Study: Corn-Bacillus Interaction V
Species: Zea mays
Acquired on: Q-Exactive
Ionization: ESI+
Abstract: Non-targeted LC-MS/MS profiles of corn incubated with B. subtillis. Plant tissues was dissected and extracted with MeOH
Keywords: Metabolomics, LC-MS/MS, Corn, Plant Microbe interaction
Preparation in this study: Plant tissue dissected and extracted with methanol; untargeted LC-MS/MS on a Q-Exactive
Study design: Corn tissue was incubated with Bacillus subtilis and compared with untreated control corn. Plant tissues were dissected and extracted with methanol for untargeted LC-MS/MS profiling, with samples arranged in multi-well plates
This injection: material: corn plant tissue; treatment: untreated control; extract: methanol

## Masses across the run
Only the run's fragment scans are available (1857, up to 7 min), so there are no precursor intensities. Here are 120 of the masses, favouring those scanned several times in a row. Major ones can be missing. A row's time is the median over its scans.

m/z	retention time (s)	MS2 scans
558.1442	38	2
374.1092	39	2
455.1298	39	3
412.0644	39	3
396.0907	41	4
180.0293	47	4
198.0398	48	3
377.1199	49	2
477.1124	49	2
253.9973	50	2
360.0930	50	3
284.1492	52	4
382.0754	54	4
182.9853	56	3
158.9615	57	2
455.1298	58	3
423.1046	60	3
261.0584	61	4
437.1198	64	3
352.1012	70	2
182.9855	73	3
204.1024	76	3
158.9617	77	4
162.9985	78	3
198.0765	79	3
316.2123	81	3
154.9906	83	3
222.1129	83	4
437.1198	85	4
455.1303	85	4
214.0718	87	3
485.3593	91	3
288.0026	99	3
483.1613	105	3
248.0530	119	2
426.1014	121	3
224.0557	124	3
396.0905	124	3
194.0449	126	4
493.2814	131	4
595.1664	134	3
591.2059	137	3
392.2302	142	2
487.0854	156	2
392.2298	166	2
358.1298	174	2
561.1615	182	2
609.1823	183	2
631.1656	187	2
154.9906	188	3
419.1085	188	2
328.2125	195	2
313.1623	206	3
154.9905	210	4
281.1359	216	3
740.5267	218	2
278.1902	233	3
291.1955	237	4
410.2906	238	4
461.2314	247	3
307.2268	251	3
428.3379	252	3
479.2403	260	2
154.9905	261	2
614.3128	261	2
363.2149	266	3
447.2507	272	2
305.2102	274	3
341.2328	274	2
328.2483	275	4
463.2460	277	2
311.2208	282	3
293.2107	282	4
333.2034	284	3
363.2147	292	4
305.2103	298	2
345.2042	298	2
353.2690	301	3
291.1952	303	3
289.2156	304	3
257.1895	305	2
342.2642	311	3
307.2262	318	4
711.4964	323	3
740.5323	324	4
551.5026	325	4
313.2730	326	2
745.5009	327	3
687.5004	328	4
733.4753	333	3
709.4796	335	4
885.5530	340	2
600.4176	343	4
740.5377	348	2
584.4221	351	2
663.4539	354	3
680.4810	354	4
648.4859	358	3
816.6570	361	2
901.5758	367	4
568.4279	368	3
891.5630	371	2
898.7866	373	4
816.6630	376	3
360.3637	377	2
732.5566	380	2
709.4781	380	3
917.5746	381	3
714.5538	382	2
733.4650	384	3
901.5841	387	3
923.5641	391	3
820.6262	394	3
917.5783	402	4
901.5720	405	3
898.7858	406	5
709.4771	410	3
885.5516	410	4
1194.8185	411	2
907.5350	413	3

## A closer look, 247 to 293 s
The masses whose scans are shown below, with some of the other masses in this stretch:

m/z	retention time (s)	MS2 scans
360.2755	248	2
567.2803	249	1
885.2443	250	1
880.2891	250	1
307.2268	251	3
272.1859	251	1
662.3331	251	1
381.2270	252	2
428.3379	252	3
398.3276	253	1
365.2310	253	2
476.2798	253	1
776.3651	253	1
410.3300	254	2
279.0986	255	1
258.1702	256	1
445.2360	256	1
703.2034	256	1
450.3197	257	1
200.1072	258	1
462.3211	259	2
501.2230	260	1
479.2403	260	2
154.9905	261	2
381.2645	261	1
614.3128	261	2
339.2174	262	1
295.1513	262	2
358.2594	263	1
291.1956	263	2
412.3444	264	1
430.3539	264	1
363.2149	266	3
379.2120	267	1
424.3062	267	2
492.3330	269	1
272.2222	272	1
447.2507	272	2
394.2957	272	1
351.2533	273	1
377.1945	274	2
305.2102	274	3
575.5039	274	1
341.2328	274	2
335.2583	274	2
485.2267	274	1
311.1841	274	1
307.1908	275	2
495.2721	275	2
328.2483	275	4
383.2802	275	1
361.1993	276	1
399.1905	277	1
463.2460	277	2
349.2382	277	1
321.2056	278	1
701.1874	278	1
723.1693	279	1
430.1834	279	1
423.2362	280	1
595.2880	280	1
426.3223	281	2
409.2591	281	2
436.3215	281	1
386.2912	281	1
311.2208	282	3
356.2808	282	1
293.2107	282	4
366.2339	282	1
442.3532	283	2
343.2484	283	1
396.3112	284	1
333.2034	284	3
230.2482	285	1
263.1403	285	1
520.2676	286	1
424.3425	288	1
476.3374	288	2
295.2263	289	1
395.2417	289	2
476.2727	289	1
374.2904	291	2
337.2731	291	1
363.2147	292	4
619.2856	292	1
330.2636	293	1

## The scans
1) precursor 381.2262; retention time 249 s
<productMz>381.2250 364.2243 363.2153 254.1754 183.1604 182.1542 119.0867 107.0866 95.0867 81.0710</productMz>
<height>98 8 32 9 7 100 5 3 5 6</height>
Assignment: Precursor loses H2O to 363.2153. Ion formula probably C19H34NaO6+. Another ion of the same compound would help confirm this.

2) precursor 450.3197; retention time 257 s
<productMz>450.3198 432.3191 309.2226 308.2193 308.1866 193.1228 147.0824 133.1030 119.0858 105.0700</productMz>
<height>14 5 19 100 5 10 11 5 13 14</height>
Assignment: Low-mass fragments fit 119.0858 C9H11+, 105.0700 C8H9+.

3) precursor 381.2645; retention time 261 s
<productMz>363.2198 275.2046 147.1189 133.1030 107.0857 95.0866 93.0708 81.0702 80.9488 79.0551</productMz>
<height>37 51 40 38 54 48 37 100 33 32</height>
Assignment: Low-mass fragments fit 107.0857 C8H11+, 93.0708 C7H9+, 81.0702 C6H9+, 79.0551 C6H7+.

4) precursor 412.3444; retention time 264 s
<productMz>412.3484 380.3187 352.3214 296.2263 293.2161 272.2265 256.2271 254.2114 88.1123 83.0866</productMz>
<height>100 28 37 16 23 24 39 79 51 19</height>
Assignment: Precursor loses CH4O to 380.3187. Low-mass fragments fit 88.1123 C5H14N+. Tentative formulas, best first: C24H46NO4+ 0.20.

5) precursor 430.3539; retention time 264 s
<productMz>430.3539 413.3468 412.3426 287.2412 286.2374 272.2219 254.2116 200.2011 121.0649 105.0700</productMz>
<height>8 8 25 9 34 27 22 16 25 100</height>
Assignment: Precursor loses H2O to 412.3426. Low-mass fragments fit 105.0700 C8H9+. Tentative formulas, best first: C24H48NO5+ 0.86. Top candidate: [M+H]+ of C24H47NO5.

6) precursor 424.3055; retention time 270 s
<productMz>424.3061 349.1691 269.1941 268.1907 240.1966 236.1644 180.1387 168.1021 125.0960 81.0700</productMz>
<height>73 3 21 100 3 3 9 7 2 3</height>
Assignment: Tentative formulas, best first: C24H42NO5+ 0.41.

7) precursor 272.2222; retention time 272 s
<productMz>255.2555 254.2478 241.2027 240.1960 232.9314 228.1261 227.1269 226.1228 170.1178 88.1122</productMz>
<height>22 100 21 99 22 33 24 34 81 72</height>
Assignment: Precursor loses CH4O to 240.1960. Ion C15H30NO3+, likely [M+H]+ of C15H29NO3; structure open.

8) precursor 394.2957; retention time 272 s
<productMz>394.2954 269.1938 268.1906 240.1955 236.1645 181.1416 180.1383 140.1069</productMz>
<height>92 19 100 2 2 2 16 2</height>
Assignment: Ion formula probably C23H40NO4+. This scan alone may not settle the call.

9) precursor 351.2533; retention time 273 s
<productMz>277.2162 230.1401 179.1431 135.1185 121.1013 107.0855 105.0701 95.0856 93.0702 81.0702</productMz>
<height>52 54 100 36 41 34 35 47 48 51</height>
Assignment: Ion C21H35O4+, likely [M+H]+ of C21H34O4; structure open. This scan alone may not settle the call.

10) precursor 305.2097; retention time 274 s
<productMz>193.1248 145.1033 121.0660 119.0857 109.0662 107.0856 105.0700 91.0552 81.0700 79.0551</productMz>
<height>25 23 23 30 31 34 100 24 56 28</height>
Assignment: The ion is C19H29O3+.

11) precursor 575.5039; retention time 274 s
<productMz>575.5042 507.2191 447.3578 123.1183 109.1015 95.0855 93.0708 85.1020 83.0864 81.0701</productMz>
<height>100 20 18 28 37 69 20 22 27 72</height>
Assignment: Ion formula probably C37H67O4+. The call may need more than this one scan.

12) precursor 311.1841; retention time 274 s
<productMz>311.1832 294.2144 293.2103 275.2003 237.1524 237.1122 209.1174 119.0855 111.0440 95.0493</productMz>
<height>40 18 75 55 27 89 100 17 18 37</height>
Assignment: Ion C17H27O5+, likely [M+H]+ of C17H26O5; structure open.

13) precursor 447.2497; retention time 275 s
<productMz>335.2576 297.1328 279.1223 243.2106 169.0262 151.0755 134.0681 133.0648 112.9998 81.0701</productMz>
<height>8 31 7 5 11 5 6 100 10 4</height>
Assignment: Ion formula probably C22H40O7P+.
Structure candidates for C22H39O7P [M+H]+, most likely first: 17% CCC=CCC=CCC=CCCCCCCCC(=O)OCC(O)COP(=O)(O)OC (in silico); 83% not listed

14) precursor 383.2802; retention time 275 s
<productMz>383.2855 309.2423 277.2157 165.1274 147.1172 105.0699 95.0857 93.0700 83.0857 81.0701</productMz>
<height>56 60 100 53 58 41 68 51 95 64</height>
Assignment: Low-mass fragments fit 147.1172 C11H15+, 95.0857 C7H11+, 93.0700 C7H9+, 83.0857 C6H11+, 81.0701 C6H9+.

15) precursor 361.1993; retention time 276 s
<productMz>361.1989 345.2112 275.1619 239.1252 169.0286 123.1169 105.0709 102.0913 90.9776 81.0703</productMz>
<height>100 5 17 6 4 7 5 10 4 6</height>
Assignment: Ion formula probably C19H30NaO5+.

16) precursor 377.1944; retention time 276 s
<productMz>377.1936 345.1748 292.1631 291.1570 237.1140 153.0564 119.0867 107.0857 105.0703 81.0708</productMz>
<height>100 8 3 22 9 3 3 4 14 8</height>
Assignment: Ion C19H30NaO6+, likely [M+Na]+ of C19H30O6; structure open.

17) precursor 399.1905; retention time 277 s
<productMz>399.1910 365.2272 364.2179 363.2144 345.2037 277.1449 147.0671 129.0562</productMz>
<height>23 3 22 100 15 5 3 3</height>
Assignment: Precursor loses HCl to 363.2144. Ion C19H33ClNaO5+, likely [M+Na]+ of C19H33ClO5; structure open.
Structure candidates for C19H33ClO5 [M+Na]+, most likely first: 7% O=C(O)CCCCCCC1C(O)CC(O)C1C(O)=CCCCCCCl; 4% O=C(O)CCCCCCC1C(O)CC(O)C1C=CC(O)CCCCCl; 89% not listed

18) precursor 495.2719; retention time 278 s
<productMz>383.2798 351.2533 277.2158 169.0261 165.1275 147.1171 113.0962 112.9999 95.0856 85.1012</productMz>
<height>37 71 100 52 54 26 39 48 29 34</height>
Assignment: Low-mass fragments fit 147.1171 C11H15+, 95.0856 C7H11+, 85.1012 C6H13+.

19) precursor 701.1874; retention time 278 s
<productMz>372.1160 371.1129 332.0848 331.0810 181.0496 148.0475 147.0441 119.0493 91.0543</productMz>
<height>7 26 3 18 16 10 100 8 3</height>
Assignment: Tentative formulas, best first: C29H37N2O16S+ 0.12.

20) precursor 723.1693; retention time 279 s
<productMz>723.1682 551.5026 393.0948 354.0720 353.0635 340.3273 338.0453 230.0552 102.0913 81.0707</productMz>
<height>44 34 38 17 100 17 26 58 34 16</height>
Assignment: Low-mass fragments fit 81.0707 C6H9+. Tentative formulas, best first: C22H35N4O23+ 0.08.

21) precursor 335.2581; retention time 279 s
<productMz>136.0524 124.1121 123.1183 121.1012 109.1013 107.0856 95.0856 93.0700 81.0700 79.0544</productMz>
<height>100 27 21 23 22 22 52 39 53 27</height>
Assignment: Low-mass fragments fit 124.1121 C8H14N+, 95.0856 C7H11+, 93.0700 C7H9+, 81.0700 C6H9+, 79.0544 C6H7+.

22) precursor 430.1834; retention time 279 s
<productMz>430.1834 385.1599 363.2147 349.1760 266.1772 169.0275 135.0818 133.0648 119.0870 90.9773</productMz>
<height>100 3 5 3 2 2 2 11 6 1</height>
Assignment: Ion formula probably C21H29NNaO7+. Another ion of the same compound would help confirm this.

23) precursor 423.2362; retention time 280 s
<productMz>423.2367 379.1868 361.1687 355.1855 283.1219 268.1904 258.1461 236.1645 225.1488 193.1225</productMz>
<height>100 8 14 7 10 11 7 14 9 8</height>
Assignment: Not annotated.

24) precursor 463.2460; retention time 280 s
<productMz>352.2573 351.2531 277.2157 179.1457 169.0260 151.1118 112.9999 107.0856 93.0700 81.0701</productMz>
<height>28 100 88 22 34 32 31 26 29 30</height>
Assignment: Low-mass fragments fit 107.0856 C8H11+, 93.0700 C7H9+, 81.0701 C6H9+. Tentative formulas, best first: C22H40O8P+ 0.46.

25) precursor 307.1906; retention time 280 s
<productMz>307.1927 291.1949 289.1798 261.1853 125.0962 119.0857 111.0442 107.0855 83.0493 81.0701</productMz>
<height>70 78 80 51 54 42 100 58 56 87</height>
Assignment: Precursor loses H2O to 289.1798, CH2O2 to 261.1853. A weak lead: FA 18:5;O2, C18H26O4, [M+H]+.

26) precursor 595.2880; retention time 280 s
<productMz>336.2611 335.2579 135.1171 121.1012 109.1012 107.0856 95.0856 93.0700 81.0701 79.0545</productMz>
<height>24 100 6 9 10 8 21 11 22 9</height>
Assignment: Probably LPI 18:3, C27H47O12P, as [M+H]+.

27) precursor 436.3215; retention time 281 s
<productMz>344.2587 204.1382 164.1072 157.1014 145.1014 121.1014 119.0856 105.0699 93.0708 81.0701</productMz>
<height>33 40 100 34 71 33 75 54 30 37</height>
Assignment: Low-mass fragments fit 157.1014 C12H13+, 145.1014 C11H13+, 119.0856 C9H11+, 105.0699 C8H9+, 81.0701 C6H9+. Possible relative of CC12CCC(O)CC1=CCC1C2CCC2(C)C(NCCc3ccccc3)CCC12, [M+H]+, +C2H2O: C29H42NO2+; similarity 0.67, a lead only.

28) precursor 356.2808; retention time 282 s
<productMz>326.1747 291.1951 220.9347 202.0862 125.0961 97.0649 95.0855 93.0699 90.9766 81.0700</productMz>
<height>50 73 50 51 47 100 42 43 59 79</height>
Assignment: Ion C20H38NO4+, likely [M+NH4]+ of C20H34O4; structure open.

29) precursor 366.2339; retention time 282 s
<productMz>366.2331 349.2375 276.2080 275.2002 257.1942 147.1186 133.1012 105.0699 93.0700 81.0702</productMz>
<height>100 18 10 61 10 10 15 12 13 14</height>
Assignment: Low-mass fragments fit 133.1012 C10H13+, 105.0699 C8H9+, 93.0700 C7H9+, 81.0702 C6H9+.

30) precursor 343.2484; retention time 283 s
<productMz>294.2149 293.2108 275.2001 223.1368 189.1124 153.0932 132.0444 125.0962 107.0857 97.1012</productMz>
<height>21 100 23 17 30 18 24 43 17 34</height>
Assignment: A weak lead: FA 18:2;O3 methyl ester, C19H34O5, [M+H]+.

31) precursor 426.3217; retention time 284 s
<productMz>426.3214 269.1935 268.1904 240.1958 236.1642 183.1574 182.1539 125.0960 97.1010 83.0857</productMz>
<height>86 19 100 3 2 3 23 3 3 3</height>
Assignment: Tentative formulas, best first: C24H44NO5+ 0.75.

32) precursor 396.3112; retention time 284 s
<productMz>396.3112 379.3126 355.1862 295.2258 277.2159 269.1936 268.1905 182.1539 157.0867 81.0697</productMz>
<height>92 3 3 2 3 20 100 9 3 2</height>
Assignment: Tentative formulas, best first: C23H42NO4+ 0.73.

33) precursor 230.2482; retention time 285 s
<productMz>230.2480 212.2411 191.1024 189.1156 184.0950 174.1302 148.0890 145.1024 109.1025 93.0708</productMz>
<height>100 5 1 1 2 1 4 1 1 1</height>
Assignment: Ion formula probably C14H32NO+.

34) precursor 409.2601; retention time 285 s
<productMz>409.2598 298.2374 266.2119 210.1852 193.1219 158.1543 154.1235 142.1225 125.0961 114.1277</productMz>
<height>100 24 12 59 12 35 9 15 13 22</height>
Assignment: Ion formula probably C23H37O6+. This scan alone may not settle the call.

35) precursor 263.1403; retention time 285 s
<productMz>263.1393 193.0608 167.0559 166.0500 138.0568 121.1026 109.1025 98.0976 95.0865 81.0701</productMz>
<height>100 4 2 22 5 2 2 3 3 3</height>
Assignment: Ion C14H19N2O3+, likely [M+H]+ of C14H18N2O3; structure open. This scan alone may not settle the call.

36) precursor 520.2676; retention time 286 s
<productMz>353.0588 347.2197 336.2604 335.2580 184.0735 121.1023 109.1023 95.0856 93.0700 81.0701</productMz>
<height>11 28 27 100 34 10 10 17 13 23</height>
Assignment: Ion C24H43NO9P+, likely [M+H]+ of C24H42NO9P; structure open. Likely class: Glycerophospholipids.

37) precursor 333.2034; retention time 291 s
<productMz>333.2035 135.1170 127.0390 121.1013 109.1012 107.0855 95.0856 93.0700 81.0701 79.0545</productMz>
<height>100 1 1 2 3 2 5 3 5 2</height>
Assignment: Ion formula probably C18H30NaO4+.

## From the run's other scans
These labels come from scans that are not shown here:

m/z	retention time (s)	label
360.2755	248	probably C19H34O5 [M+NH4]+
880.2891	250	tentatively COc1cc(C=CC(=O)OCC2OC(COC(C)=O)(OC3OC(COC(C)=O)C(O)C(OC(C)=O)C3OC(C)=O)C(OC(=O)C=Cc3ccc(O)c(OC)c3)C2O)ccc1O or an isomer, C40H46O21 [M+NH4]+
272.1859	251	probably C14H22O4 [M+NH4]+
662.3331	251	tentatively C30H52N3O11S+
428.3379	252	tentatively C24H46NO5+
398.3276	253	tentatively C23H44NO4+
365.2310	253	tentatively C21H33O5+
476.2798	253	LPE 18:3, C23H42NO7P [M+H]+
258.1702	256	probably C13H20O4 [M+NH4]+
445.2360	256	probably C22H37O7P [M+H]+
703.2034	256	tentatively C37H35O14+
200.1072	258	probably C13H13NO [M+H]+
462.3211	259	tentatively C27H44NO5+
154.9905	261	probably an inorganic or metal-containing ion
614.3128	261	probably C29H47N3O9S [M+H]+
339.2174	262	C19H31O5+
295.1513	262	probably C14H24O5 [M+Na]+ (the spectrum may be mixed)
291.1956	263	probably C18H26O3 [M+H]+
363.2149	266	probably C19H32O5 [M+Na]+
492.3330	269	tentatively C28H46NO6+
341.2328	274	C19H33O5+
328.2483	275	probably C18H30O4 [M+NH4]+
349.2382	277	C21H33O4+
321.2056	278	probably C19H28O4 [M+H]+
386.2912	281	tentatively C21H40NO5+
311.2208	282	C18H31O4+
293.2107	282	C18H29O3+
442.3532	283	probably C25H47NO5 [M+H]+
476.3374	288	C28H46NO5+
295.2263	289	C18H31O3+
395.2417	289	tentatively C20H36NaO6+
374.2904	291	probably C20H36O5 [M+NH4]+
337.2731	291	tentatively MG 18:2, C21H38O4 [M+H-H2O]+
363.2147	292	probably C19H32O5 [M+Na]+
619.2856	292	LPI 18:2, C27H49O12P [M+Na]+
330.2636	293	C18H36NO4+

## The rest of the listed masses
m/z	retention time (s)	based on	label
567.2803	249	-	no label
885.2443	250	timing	probably [M+Na]+ of the molecule that gives 880.2891 (C40H46O21)
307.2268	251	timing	probably [M+H-2H2O]+ of the molecule that gives 360.2755 (C19H34O5)
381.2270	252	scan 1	tentatively C19H34NaO6+
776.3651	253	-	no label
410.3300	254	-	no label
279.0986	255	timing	probably [M+K]+ of the molecule that gives 258.1702 (C13H20O4)
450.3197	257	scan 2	no label
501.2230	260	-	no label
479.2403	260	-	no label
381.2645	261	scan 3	no label
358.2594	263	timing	probably [M+NH4]+ of the molecule that gives 363.2149 (C19H32O5)
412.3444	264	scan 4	no label
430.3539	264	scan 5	no label
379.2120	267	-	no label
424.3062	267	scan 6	no label
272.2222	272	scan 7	probably C15H29NO3 [M+H]+
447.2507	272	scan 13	tentatively C22H40O7P+
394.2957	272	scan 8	tentatively C23H40NO4+
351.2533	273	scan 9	probably C21H34O4 [M+H]+
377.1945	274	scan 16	probably C19H30O6 [M+Na]+
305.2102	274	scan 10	probably C19H29O3+
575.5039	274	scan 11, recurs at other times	tentatively C37H67O4+ (perhaps background, or a peak's tail)
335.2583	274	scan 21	no label
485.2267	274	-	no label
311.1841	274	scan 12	probably C17H26O5 [M+H]+
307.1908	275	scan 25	tentatively FA 18:5;O2, C18H26O4 [M+H]+
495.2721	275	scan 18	no label
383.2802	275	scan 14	no label
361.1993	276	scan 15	tentatively C19H30NaO5+
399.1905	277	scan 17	probably C19H33ClO5 [M+Na]+
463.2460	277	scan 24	no label
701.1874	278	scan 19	no label
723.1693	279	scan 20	no label
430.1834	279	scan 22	tentatively C21H29NNaO7+
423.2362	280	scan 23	no label
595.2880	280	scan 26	likely LPI 18:3, C27H47O12P [M+H]+
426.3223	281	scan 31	no label
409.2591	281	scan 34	tentatively C23H37O6+
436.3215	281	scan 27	no label
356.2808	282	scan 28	probably C20H34O4 [M+NH4]+
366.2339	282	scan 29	no label
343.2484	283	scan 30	tentatively FA 18:2;O3 methyl ester, C19H34O5 [M+H]+
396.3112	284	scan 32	no label
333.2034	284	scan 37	tentatively C18H30NaO4+
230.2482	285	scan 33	tentatively C14H32NO+
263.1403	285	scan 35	probably C14H18N2O3 [M+H]+
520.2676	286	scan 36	probably C24H42NO9P [M+H]+
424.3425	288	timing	probably [M+H-H2O]+ of the molecule that gives 442.3532 (C25H47NO5)
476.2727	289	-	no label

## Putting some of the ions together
- At 248 s, 2 masses probably come from one molecule, C19H34O5: 360.2755 [M+NH4]+ and 307.2268 [M+H-2H2O]+.
- At 250 s, 2 masses probably come from one molecule, tentatively COc1cc(C=CC(=O)OCC2OC(COC(C)=O)(OC3OC(COC(C)=O)C(O)C(OC(C)=O)C3OC(C)=O)C(OC(=O)C=Cc3ccc(O)c(OC)c3)C2O)ccc1O or an isomer (C40H46O21): 880.2891 [M+NH4]+ and 885.2443 [M+Na]+.
- At 256 s, 2 masses probably come from one molecule, C13H20O4: 258.1702 [M+NH4]+ and 279.0986 [M+K]+.
- At 266 s, 2 masses probably come from one molecule, C19H32O5: 363.2149 [M+Na]+ and 358.2594 [M+NH4]+.
- At 283 s, 2 masses probably come from one molecule, C25H47NO5: 442.3532 [M+H]+ and 424.3425 [M+H-H2O]+.